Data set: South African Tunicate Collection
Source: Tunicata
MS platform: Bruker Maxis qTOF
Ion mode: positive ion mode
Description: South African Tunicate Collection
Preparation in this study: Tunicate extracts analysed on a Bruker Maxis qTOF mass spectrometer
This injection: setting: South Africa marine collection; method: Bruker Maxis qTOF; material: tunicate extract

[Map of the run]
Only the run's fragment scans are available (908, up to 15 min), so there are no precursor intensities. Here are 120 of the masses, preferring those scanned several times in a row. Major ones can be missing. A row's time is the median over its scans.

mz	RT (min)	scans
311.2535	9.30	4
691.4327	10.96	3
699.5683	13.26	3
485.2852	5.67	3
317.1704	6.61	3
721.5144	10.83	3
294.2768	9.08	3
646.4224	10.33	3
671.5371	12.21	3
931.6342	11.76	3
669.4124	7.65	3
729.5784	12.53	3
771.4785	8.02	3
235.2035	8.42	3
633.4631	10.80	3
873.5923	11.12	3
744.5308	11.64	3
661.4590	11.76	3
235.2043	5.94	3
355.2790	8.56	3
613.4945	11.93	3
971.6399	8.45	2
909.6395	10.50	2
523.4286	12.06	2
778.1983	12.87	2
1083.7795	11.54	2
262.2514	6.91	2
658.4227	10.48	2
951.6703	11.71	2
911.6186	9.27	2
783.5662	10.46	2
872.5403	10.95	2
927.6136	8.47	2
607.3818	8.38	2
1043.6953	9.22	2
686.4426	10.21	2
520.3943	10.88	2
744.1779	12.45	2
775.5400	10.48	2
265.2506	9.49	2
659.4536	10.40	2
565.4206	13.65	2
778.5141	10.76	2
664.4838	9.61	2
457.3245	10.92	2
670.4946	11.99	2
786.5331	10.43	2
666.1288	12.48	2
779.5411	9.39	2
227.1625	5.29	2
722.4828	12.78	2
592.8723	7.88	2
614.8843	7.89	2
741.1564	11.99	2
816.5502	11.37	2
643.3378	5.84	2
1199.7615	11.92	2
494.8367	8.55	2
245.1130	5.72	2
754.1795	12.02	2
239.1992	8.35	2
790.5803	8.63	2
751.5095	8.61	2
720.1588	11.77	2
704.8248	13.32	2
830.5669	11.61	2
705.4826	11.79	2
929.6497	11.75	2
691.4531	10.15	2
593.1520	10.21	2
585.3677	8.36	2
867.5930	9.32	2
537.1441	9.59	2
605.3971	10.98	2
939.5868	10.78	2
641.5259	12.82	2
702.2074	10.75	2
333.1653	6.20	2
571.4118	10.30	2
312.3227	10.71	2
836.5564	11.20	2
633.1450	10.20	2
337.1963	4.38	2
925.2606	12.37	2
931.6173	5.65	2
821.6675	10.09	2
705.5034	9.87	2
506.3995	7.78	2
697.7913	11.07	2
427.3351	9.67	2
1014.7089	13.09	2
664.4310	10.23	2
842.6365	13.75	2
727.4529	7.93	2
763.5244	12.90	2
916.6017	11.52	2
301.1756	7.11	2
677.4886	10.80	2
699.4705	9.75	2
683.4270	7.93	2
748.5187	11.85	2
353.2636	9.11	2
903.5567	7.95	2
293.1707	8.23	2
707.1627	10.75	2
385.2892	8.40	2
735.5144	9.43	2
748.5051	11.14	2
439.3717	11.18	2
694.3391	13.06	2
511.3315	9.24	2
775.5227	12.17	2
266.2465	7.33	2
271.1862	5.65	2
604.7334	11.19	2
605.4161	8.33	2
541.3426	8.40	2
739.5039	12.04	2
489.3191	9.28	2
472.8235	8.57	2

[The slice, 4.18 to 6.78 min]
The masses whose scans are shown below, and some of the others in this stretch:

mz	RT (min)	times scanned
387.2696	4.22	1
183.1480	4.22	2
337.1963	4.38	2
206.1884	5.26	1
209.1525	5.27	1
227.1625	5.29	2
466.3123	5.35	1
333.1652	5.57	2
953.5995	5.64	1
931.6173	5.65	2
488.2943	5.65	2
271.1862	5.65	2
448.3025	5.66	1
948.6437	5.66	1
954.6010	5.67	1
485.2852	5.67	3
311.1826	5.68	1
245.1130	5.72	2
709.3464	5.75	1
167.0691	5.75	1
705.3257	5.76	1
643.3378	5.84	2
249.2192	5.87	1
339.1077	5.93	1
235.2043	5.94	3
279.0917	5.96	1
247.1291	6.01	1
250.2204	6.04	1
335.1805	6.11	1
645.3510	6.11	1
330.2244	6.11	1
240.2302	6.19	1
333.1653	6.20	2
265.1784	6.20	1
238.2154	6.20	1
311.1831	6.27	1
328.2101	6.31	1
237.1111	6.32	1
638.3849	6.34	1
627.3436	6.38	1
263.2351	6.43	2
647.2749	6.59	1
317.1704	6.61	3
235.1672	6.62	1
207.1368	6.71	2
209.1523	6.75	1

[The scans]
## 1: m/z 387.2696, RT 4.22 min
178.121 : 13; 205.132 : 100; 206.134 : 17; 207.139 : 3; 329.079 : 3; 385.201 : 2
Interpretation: Ion formula C20H36N4NaO2+; adduct and structure open.
Peak assignments:
- 178.121 C9H17NNaO+
- 205.132 C10H18N2NaO+

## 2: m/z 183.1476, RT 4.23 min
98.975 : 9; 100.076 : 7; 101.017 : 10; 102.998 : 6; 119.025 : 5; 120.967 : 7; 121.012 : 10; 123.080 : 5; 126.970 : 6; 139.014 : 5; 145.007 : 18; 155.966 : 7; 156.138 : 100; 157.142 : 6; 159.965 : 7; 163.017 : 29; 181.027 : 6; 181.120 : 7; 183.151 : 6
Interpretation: Ion formula C10H19N2O+; adduct and structure open. A better scan would help confirm this.
Peak assignments:
- 100.076 C5H10NO+ loss of C5H9N
- 123.080 C8H11O+ loss of C2H8N2
- 156.138 C9H18NO+ loss of HCN
- 183.151 C10H19N2O+ (precursor)

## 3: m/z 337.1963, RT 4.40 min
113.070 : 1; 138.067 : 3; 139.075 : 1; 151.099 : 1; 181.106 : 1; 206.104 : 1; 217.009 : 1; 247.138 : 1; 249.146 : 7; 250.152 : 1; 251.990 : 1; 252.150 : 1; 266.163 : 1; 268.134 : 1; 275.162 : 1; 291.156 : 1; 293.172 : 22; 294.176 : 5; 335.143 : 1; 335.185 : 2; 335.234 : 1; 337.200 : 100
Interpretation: Likely C1CN(c2nc(N3CCOCC3)nc(N3CCOCC3)n2)CCO1 (C15H24N6O3, [M+H]+).
Peak assignments:
- 138.067 C6H8N3O+
- 206.104 C9H12N5O+
- 249.146 C11H17N6O+ loss of C4H8O2
- 293.172 C13H21N6O2+ loss of C2H4O
- 337.200 C15H25N6O3+ (precursor)
Possible structures for C15H24N6O3 [M+H]+ (probability):
- C1CN(c2nc(N3CCOCC3)nc(N3CCOCC3)n2)CCO1, p=72%
- 4-(3,5-dimorpholin-4-yl-1,2,4-triazin-6-yl)morpholine, C1CN(c2nnc(N3CCOCC3)c(N3CCOCC3)n2)CCO1, p=4%
- none of these, p=24%

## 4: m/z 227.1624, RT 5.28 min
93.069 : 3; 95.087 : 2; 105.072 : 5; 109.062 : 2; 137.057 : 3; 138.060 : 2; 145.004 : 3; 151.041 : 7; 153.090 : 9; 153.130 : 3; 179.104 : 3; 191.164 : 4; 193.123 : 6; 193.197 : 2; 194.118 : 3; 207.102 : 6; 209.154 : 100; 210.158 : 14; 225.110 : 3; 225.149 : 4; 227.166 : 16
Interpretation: C13H23O3+; most likely C13H22O3 as [M+H]+. No structure assigned. A better scan would help confirm this.
Peak assignments:
- 153.090 C9H13O2+ loss of C4H10O
- 193.123 C12H17O2+
- 209.154 C13H21O2+ loss of H2O
- 227.166 C13H23O3+ (precursor)

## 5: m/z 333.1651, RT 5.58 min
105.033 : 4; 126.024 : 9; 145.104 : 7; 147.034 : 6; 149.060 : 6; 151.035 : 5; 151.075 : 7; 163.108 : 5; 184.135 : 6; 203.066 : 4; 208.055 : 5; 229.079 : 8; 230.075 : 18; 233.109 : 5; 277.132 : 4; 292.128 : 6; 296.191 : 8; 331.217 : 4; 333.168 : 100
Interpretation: Ion formula probably C17H26NaO5+. Another ion of the same compound would help confirm this.

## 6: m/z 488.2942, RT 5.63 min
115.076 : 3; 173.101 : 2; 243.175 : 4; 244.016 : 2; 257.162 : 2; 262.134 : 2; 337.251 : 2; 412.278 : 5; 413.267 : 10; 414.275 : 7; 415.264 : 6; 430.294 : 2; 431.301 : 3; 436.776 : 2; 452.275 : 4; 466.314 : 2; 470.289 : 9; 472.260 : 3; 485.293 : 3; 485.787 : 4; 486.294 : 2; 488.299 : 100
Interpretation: [M+Na]+ of C26H43NO6; probably glycocholic acid, CC(CCC(=O)NCC(=O)O)C1CCC2C3C(O)CC4CC(O)CCC4(C)C3CC(O)C12C or a near isomer. Class: Steroids and steroid derivatives. A better scan would help confirm this.
Peak assignments:
- 115.076 C6H11O2+
- 243.175 C17H23O+
- 413.267 C24H38NaO4+ loss of C2H5NO2
- 470.289 C26H41NNaO5+ loss of H2O
Possible structures for C26H43NO6 [M+Na]+ (probability):
- glycocholic acid, CC(CCC(=O)NCC(=O)O)C1CCC2C3C(O)CC4CC(O)CCC4(C)C3CC(O)C12C, p=14%
- CC(CCC(=O)NCC(=O)O)C1CCC2C3(O)CCC4CC(O)CCC4(C)C3CC(O)C12C, p=13%
- CC(CCC(=O)NCC(=O)O)C1CCC2C3CC(O)C4CC(O)CCC4(C)C3CC(O)C12C, p=5%
- glycohyocholic acid, CC(CCC(=O)NCC(=O)O)C1CCC2C3C(O)C(O)C4CC(O)CCC4(C)C3CCC12C, p=5%
- none of these, p=63%

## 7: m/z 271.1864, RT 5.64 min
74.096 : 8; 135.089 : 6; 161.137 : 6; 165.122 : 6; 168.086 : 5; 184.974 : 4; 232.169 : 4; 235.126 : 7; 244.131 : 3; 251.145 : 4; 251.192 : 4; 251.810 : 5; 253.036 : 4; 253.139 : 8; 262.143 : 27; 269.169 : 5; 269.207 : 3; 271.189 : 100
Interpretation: Fragments with one fitting formula: 165.122 C6H17N2O3+, 74.096 C4H12N+. Formula: undetermined. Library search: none.

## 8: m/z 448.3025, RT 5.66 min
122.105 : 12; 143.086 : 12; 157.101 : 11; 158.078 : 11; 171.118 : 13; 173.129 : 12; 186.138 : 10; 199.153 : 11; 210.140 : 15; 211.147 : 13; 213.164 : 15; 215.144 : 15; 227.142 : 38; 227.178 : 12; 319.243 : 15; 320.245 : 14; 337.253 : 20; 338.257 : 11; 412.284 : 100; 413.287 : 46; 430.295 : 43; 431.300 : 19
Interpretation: Appears at about the same time as scan 6, and together they fit one molecule, C26H43NO6, as [M+Na]+ there and [M+H-H2O]+ here. Tentatively glycocholic acid, CC(CCC(=O)NCC(=O)O)C1CCC2C3C(O)CC4CC(O)CCC4(C)C3CC(O)C12C (C26H43NO6, [M+H-H2O]+). Class: Steroids and steroid derivatives.
Peak assignments:
- 143.086 C11H11+
- 157.101 C12H13+
- 171.118 C13H15+
- 211.147 C16H19+
- 213.164 C16H21+
- 215.144 C15H19O+
- 227.142 C16H19O+
- 227.178 C17H23+
- 319.243 C24H31+
- 320.245 C16H34NO5+
- 337.253 C24H33O+
- 412.284 C26H38NO3+ loss of 2 H2O
- 430.295 C26H40NO4+ loss of H2O
Possible structures (probability):
- glycocholic acid, CC(CCC(=O)NCC(=O)O)C1CCC2C3C(O)CC4CC(O)CCC4(C)C3CC(O)C12C as [M+H-H2O]+, p=60%
- 7-oxo-glycolithocholate, CC(CCC(=O)NCC(=O)O)C1CCC2C3C(=O)CC4CC(O)CCC4(C)C3CCC12C as [M+H]+, p=7%
- none of these, p=33%

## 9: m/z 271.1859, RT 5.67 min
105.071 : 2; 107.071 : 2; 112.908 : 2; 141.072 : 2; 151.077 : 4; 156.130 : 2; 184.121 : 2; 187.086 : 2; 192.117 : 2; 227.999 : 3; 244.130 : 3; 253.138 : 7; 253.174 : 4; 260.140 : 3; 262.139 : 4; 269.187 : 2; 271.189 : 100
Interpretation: Fragments with one fitting formula: 107.071 C4H11O3+. Formula: undetermined. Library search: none.

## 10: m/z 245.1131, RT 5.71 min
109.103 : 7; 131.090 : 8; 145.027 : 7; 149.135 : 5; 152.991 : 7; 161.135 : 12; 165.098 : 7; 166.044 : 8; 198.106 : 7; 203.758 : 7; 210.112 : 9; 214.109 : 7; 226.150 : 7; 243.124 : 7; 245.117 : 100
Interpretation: Ion formula probably C13H18NaO3+. A better scan would help confirm this.

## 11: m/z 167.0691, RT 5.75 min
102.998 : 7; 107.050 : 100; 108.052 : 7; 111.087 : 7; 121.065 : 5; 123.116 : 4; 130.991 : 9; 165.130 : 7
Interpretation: Tentatively 3-(4-hydroxyphenyl)propionic acid, O=C(O)CCc1ccc(O)cc1 (C9H10O3, [M+H]+).
Peak assignments:
- 107.050 C7H7O+ loss of C2H4O2
- 121.065 C8H9O+ loss of CH2O2
Possible structures for C9H10O3 [M+H]+ (probability):
- 3-(4-hydroxyphenyl)propionic acid, O=C(O)CCc1ccc(O)cc1, p=56%
- none of these, p=44%

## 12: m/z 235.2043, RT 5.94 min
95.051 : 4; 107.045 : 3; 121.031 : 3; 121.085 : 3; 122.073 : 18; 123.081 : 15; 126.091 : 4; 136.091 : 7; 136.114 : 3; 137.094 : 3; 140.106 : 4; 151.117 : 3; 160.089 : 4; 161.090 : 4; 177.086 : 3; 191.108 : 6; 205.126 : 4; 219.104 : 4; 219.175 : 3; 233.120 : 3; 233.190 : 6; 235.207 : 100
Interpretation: Ion formula probably C16H27O+. A better scan would help confirm this.

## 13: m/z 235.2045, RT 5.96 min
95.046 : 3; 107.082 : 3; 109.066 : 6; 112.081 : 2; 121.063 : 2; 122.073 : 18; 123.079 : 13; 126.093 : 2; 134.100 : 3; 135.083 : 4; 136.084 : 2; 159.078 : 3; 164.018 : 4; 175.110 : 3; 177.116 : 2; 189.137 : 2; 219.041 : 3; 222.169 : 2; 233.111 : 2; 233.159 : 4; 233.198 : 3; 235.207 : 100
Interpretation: Ion formula probably C16H27O+. A better scan would help confirm this.

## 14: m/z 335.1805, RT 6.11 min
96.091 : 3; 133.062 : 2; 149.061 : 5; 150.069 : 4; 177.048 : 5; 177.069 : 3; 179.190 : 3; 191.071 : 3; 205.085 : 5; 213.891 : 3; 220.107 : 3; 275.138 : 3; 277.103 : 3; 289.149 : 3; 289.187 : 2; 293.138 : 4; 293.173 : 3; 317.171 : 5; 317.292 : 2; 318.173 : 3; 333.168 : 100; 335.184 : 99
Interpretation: Ranked ion formulas (unconfirmed): C14H27N2O7+, score 0.81. If right, neutral C14H26N2O7, [M+H]+. If C14H27N2O7+: assigned product ions: 317.171 C14H25N2O6+, 205.085 C12H13O3+, 149.061 C9H9O2+. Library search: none.

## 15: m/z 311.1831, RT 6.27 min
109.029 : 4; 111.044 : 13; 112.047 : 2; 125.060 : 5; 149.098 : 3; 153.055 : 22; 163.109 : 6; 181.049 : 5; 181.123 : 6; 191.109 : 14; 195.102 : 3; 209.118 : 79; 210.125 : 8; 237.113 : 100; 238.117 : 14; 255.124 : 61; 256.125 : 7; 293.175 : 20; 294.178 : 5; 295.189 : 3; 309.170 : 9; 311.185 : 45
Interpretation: Ion formula probably C17H27O5+.
Peak assignments:
- 111.044 C6H7O2+
- 125.060 C7H9O2+
- 153.055 C8H9O3+
- 181.049 C9H9O4+
- 181.123 C11H17O2+
- 209.118 C12H17O3+
- 237.113 C13H17O4+ loss of C4H10O
- 255.124 C13H19O5+ loss of C4H8
- 293.175 C17H25O4+ loss of H2O
- 311.185 C17H27O5+ (precursor)

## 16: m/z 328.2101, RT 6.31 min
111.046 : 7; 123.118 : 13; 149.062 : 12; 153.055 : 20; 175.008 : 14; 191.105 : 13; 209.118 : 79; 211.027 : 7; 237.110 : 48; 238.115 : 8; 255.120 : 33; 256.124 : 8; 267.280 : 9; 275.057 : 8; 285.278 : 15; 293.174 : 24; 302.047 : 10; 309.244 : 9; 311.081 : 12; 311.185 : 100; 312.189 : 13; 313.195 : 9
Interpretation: Ion formula probably C17H30NO5+. Another ion of the same compound would help confirm this.
Peak assignments:
- 123.118 C9H15+
- 153.055 C8H9O3+
- 209.118 C12H17O3+
- 293.174 C17H25O4+ loss of H2O + NH3
- 311.185 C17H27O5+ loss of NH3

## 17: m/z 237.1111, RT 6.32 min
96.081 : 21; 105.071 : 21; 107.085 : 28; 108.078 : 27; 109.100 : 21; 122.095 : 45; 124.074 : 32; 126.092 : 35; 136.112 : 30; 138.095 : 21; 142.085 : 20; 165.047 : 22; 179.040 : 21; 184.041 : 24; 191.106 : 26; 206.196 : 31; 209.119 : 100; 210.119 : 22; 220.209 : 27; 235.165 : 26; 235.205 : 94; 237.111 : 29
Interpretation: Ion formula probably C13H17O4+. A better scan would help confirm this. Some main peaks are unassigned, so the spectrum may be mixed.

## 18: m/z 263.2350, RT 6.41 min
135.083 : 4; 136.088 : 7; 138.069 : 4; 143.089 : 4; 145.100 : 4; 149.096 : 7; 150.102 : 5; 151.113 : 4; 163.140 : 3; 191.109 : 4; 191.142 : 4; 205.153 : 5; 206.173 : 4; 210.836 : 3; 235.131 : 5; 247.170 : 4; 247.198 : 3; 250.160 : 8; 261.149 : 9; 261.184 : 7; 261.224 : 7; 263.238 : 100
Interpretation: Ion formula probably C18H31O+. A better scan would help confirm this.

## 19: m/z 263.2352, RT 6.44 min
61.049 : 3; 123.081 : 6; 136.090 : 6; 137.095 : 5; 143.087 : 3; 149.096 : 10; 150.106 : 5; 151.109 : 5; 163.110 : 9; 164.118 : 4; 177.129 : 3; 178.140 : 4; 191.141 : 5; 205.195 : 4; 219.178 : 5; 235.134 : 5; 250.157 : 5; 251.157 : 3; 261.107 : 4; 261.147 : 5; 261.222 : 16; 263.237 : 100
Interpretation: Ion formula probably C18H31O+. A better scan would help confirm this.

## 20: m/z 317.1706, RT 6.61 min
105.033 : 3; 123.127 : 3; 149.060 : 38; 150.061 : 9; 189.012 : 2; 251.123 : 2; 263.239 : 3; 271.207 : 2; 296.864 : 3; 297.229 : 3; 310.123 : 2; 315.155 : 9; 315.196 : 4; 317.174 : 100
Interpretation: Ion formula probably C17H26NaO4+. Another ion of the same compound would help confirm this.
Peak assignments:
- 105.033 C7H5O+
- 149.060 C9H9O2+
- 317.174 C17H26NaO4+ (precursor)

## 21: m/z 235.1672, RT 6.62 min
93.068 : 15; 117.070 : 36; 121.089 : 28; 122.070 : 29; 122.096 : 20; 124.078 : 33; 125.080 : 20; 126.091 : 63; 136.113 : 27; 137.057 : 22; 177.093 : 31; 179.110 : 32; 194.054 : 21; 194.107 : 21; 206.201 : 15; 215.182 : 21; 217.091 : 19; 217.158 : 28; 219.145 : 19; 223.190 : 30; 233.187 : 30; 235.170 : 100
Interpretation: Losses from the precursor: H2O to 217.158. Formula: undetermined. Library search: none.

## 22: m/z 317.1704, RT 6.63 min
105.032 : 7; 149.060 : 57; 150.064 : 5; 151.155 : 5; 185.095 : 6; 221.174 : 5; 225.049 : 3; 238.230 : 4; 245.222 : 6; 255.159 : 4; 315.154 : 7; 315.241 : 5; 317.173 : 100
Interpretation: Ion formula probably C17H26NaO4+.
Peak assignments:
- 105.032 C5H6NaO+
- 149.060 C9H9O2+
- 185.095 C11H14NaO+
- 317.173 C17H26NaO4+ (precursor)

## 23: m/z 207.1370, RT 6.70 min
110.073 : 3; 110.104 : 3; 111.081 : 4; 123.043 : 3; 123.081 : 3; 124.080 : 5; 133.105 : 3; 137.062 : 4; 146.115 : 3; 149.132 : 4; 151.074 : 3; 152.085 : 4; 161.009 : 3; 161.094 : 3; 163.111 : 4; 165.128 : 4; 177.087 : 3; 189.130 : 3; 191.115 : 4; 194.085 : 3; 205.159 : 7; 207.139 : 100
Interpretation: Ion formula probably C13H19O2+.

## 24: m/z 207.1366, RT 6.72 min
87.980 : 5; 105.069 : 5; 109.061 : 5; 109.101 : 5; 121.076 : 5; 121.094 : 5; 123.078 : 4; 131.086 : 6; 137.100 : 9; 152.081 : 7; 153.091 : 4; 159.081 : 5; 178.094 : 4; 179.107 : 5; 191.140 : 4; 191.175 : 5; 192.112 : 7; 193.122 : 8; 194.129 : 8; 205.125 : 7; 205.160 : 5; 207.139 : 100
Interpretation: Ion formula C13H19O2+; adduct and structure open. A better scan would help confirm this.

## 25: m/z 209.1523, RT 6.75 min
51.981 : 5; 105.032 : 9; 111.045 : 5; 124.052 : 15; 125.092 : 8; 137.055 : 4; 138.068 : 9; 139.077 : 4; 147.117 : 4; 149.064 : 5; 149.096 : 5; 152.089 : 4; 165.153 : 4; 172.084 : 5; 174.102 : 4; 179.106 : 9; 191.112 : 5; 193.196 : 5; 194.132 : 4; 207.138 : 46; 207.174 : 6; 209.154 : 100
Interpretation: Ion formula C13H21O2+; adduct and structure open. A better scan would help confirm this.

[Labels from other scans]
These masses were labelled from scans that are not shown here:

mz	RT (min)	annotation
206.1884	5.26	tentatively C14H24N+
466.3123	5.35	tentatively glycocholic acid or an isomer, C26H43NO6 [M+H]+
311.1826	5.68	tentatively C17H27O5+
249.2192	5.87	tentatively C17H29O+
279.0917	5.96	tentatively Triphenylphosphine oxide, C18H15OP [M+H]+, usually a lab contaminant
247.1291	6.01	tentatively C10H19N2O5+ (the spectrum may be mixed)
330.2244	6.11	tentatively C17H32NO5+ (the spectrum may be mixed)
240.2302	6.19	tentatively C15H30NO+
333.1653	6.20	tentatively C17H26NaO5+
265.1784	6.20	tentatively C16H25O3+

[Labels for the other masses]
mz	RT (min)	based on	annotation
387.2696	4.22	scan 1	C20H36N4NaO2+
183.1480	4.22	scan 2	probably C10H19N2O+
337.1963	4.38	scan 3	likely C1CN(c2nc(N3CCOCC3)nc(N3CCOCC3)n2)CCO1, C15H24N6O3 [M+H]+, usually a lab contaminant
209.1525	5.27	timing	probably [M+H-H2O]+ of the molecule that gives 227.1625 (C13H22O3)
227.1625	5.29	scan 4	probably C13H22O3 [M+H]+
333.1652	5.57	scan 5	tentatively C17H26NaO5+
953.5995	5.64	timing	probably [2M+Na]+ of the molecule that gives 488.2943 (likely glycocholic acid or an isomer)
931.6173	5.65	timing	probably [2M+H]+ of the molecule that gives 488.2943 (likely glycocholic acid or an isomer)
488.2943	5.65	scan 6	likely glycocholic acid or an isomer, C26H43NO6 [M+Na]+
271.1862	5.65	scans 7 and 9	no label
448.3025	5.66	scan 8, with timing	probably [M+H-H2O]+ of the molecule that gives 488.2943 (likely glycocholic acid or an isomer)
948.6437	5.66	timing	probably [2M+NH4]+ of the molecule that gives 488.2943 (likely glycocholic acid or an isomer)
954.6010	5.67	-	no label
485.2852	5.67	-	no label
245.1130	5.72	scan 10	tentatively C13H18NaO3+
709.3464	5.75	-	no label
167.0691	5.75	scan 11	tentatively 3-(4-hydroxyphenyl)propionic acid, C9H10O3 [M+H]+
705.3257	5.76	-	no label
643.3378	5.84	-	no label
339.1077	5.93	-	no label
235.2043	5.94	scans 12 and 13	tentatively C16H27O+
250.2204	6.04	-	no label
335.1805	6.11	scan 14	no label
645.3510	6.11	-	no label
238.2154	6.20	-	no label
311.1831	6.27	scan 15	tentatively C17H27O5+
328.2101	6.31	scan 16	tentatively C17H30NO5+
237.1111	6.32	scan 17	tentatively C13H17O4+ (the spectrum may be mixed)
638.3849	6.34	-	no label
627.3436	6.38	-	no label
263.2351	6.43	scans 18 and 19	tentatively C18H31O+
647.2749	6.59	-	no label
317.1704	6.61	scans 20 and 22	tentatively C17H26NaO4+
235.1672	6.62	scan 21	no label
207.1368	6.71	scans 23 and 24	tentatively C13H19O2+
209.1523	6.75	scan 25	probably C13H21O2+

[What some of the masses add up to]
- At 5.29 min, 2 masses probably come from one molecule, C13H22O3: 227.1625 [M+H]+ and 209.1525 [M+H-H2O]+.
- At 5.65 min, 5 masses probably come from one molecule, likely glycocholic acid or an isomer (C26H43NO6): 488.2943 [M+Na]+, 448.3025 [M+H-H2O]+, 931.6173 [2M+H]+, 953.5995 [2M+Na]+ and 948.6437 [2M+NH4]+.